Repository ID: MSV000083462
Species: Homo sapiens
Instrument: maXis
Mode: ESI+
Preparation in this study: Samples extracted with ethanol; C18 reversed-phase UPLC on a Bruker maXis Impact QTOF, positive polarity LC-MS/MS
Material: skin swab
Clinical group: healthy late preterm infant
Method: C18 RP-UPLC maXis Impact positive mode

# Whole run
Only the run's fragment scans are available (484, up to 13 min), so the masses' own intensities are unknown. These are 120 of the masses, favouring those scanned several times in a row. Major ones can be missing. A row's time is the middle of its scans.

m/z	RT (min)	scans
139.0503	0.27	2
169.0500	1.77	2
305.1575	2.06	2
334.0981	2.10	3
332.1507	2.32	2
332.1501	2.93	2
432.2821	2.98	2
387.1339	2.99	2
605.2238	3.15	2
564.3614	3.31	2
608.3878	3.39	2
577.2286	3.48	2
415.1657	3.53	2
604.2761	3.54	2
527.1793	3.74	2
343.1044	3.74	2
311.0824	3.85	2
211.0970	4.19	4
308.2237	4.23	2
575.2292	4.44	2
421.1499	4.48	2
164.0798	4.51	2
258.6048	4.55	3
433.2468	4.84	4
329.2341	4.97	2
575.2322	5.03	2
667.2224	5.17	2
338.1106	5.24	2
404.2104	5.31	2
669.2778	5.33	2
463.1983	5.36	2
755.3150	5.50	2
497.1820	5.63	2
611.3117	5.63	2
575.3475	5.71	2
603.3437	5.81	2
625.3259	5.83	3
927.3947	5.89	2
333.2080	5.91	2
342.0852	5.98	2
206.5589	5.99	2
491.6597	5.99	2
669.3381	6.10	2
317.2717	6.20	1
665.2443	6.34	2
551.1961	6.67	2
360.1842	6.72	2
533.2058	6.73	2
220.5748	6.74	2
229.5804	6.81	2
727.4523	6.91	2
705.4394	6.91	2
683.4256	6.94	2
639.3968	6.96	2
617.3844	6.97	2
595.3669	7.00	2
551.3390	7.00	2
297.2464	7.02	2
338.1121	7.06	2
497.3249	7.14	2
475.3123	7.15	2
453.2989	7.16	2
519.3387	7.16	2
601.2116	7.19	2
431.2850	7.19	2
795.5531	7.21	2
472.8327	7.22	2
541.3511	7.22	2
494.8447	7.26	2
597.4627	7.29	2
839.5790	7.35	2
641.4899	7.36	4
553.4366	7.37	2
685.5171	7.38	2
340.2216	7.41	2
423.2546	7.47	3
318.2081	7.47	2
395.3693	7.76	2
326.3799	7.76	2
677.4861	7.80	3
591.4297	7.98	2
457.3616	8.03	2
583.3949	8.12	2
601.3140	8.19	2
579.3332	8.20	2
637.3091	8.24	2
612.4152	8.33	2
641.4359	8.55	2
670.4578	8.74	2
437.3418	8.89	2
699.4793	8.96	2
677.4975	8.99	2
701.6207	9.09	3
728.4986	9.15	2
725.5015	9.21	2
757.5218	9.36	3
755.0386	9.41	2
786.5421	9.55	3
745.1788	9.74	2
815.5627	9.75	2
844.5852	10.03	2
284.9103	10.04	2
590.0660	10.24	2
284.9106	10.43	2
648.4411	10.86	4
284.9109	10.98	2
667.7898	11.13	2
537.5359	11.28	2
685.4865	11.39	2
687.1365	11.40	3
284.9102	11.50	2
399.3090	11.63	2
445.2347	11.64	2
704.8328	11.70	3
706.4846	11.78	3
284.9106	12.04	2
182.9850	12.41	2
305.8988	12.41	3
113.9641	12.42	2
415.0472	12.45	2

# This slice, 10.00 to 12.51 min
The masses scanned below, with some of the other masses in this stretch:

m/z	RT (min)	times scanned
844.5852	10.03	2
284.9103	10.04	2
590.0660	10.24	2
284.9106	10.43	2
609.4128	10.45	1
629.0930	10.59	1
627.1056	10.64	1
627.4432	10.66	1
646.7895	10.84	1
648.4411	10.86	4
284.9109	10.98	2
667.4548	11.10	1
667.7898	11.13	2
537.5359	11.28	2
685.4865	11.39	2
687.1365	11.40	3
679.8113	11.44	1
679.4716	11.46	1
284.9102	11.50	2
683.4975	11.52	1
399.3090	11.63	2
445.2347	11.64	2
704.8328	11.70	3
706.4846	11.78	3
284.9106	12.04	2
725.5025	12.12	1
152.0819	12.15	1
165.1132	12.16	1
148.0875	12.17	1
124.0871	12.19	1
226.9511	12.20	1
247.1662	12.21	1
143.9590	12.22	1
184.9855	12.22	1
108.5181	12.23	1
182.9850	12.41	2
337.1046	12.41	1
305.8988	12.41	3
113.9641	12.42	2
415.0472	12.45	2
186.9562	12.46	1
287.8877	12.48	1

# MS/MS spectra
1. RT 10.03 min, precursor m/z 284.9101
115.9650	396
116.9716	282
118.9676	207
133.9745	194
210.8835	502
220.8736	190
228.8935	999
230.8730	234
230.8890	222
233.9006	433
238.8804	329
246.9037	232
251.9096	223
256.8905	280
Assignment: Likely inorganic or metal-containing ion. Estimated probability 0.80.

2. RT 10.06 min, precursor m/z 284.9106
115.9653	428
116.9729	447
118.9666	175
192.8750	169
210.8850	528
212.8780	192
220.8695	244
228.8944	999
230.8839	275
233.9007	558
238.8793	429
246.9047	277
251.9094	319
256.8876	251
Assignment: Likely inorganic or metal-containing ion. Estimated probability 0.80.

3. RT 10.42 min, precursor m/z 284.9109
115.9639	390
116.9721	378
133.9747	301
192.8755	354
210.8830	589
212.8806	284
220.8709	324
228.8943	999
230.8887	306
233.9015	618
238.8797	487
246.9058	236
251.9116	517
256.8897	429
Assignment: Likely inorganic or metal-containing ion. Estimated probability 0.80.

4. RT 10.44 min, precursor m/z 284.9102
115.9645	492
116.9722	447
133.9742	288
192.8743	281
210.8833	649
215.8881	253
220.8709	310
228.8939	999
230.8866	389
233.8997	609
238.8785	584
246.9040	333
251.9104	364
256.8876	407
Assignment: Likely inorganic or metal-containing ion. Estimated probability 0.80.

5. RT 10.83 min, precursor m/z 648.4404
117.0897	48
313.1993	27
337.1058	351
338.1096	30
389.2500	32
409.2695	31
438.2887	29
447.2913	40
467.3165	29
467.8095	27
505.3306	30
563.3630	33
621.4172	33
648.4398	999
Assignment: Candidate ion formulas, none certain: C37H63NO6P+ 0.08. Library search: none.

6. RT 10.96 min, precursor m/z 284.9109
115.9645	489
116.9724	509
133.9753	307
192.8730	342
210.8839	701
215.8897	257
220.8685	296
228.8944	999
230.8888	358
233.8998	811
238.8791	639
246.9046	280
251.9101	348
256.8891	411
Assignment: Likely inorganic or metal-containing ion. Estimated probability 0.80.

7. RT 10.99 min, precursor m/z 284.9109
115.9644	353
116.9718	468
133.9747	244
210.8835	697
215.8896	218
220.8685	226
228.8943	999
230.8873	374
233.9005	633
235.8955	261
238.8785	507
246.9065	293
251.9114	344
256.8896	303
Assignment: Likely inorganic or metal-containing ion. Estimated probability 0.80.

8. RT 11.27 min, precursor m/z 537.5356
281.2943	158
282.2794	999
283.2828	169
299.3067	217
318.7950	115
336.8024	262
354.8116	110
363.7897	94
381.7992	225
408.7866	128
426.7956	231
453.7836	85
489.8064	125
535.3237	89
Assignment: [M+H]+ of C34H68N2O2; a weak lead is N-[2-(hexadecanoylamino)ethyl]hexadecanamide, CCCCCCCCCCCCCCCC(=O)NCCNC(=O)CCCCCCCCCCCCCCC or something close to it. Estimated probability 0.65. Class: Fatty Acyls.
Peaks:
  299.3067 C18H39N2O+
  282.2794 C18H36NO+
  281.2943 C18H37N2+

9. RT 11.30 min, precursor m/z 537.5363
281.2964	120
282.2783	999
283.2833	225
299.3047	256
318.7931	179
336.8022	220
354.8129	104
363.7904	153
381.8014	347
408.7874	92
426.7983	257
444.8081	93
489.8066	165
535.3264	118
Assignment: [M+H]+ of C34H68N2O2; a weak lead is N-[2-(hexadecanoylamino)ethyl]hexadecanamide, CCCCCCCCCCCCCCCC(=O)NCCNC(=O)CCCCCCCCCCCCCCC or something close to it. Much of the strong signal is not assigned to this ion.

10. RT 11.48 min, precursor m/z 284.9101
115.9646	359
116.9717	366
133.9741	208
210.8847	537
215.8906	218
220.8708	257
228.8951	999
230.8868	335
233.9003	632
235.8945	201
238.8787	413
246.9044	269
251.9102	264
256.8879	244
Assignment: Likely inorganic or metal-containing ion. Estimated probability 0.80.

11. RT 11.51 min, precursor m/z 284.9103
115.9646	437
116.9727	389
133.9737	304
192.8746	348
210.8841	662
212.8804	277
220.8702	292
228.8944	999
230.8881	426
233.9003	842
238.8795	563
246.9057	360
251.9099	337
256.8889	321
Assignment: Likely inorganic or metal-containing ion. Estimated probability 0.80.

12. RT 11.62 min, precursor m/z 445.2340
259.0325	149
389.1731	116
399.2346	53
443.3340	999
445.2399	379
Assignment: Tentative composition C20H39NaO7P+. Much of the strong signal is not assigned to this ion.

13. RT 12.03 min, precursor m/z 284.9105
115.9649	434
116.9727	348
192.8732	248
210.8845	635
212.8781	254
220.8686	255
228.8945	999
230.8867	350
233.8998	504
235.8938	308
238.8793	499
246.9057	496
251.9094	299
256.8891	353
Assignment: Likely inorganic or metal-containing ion. Estimated probability 0.80.

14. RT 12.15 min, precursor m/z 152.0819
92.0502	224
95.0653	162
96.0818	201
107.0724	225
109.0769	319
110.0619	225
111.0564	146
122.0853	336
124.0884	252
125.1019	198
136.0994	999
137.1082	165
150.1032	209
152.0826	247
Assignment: Tentative composition C7H10N3O+. This scan alone may not settle the call.

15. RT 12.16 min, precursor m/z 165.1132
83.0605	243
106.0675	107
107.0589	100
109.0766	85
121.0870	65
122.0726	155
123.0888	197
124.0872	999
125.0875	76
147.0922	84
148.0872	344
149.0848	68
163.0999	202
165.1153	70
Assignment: The ion is C8H13N4+. Estimated probability 1.00.
Peaks:
  165.1153 C8H13N4+ precursor
  148.0872 C8H10N3+ (loss of NH3)
  124.0872 C6H10N3+ (loss of C2H3N)
  122.0726 C6H8N3+ (loss of C2H5N)
  109.0766 C6H9N2+ (loss of C2H4N2)
  107.0589 C6H7N2+ (loss of C2H6N2)
  83.0605 C4H7N2+ (loss of C4H6N2)

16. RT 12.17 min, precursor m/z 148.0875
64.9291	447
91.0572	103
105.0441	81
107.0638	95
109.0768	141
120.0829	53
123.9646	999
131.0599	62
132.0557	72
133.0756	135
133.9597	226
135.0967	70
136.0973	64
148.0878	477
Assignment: Tentative composition C8H10N3+. May be an in-source fragment. Much of the strong signal is not assigned to this ion.

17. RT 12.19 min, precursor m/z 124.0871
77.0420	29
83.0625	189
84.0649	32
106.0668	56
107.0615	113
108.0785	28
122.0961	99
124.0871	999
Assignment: The ion is C6H10N3+.

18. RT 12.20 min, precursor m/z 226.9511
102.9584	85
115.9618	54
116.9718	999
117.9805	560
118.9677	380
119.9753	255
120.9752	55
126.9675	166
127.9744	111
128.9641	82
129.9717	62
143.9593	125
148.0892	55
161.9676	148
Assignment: Likely salt cluster ion. Estimated probability 0.80.

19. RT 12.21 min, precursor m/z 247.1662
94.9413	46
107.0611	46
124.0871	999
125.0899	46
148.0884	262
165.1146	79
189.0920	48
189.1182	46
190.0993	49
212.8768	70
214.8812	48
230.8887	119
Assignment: Tentative composition C12H19N6+. Estimated probability 0.74.
Peaks:
  165.1146 C8H13N4+ (loss of C4H6N2)
  148.0884 C8H10N3+ (loss of C4H9N3)
  124.0871 C6H10N3+
  107.0611 C6H7N2+

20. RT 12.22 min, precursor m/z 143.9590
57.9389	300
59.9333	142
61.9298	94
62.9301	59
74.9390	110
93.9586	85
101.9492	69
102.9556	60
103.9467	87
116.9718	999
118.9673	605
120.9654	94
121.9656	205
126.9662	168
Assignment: Likely inorganic or metal-containing ion. Estimated probability 0.80.

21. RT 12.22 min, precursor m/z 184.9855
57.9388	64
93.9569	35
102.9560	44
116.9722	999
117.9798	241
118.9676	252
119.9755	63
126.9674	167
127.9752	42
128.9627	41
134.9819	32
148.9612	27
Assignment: Likely inorganic or metal-containing ion. Estimated probability 0.80.

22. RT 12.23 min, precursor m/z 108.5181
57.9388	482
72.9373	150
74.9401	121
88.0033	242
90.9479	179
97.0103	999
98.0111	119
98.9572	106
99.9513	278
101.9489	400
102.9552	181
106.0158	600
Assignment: Likely inorganic or metal-containing ion. This scan alone may not settle the call. Estimated probability 0.78.

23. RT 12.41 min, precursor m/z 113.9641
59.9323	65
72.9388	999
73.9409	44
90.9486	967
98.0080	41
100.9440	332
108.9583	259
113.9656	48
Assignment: Likely inorganic or metal-containing ion. Estimated probability 0.80.

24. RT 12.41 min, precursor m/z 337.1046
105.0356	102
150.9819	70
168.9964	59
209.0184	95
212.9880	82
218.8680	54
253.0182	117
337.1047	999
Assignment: Tentative composition C18H18NaO5+. This scan alone may not settle the call.

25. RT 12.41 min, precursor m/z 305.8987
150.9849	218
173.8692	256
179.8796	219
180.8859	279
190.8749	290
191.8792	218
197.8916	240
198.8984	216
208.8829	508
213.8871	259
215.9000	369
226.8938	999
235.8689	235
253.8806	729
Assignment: Likely inorganic or metal-containing ion. Estimated probability 0.80.

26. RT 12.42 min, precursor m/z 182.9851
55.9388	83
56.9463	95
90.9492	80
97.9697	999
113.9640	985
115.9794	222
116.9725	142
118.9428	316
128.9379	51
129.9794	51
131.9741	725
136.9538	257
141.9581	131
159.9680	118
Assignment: Likely inorganic or metal-containing ion. Estimated probability 0.80.

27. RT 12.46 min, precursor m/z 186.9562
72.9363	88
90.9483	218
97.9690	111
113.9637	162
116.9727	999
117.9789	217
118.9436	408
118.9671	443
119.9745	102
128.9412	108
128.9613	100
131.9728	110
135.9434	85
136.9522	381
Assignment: Likely inorganic or metal-containing ion. Estimated probability 0.80.

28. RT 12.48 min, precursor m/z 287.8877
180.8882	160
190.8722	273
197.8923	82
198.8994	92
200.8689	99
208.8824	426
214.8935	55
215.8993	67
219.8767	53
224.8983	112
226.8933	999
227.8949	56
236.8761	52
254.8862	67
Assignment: Likely inorganic or metal-containing ion. Estimated probability 0.80.

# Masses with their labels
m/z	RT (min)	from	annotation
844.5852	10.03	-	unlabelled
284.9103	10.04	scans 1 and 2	probably an inorganic or metal-containing ion
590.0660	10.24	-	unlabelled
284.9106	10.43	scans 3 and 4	probably an inorganic or metal-containing ion
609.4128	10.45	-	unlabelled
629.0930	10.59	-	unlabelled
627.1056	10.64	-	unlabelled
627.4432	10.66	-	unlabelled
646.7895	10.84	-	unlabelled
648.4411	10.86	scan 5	unlabelled
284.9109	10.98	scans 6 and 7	probably an inorganic or metal-containing ion
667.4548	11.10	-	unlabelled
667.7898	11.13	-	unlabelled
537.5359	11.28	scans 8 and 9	tentatively N-[2-(hexadecanoylamino)ethyl]hexadecanamide or an isomer, C34H68N2O2 [M+H]+, usually a lab contaminant
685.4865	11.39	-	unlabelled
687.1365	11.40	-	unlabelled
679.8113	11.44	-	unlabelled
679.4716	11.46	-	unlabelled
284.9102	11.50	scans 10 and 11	probably an inorganic or metal-containing ion
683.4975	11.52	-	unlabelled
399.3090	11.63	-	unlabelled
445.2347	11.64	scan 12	tentatively C20H39NaO7P+ (the spectrum may be mixed)
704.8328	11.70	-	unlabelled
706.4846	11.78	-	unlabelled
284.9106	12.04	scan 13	probably an inorganic or metal-containing ion
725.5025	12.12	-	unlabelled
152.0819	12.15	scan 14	tentatively C7H10N3O+
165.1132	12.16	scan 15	C8H13N4+
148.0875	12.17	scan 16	tentatively C8H10N3+ (the spectrum may be mixed)
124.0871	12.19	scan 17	probably C6H10N3+
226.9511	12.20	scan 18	probably a salt cluster ion
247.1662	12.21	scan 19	tentatively C12H19N6+
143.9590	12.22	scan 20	probably an inorganic or metal-containing ion
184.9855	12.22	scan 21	probably an inorganic or metal-containing ion
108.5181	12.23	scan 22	probably an inorganic or metal-containing ion
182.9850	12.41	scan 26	probably an inorganic or metal-containing ion
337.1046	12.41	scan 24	tentatively C18H18NaO5+
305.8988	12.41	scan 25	probably an inorganic or metal-containing ion
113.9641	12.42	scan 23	probably an inorganic or metal-containing ion
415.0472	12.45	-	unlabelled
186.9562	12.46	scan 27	probably an inorganic or metal-containing ion
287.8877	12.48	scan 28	probably an inorganic or metal-containing ion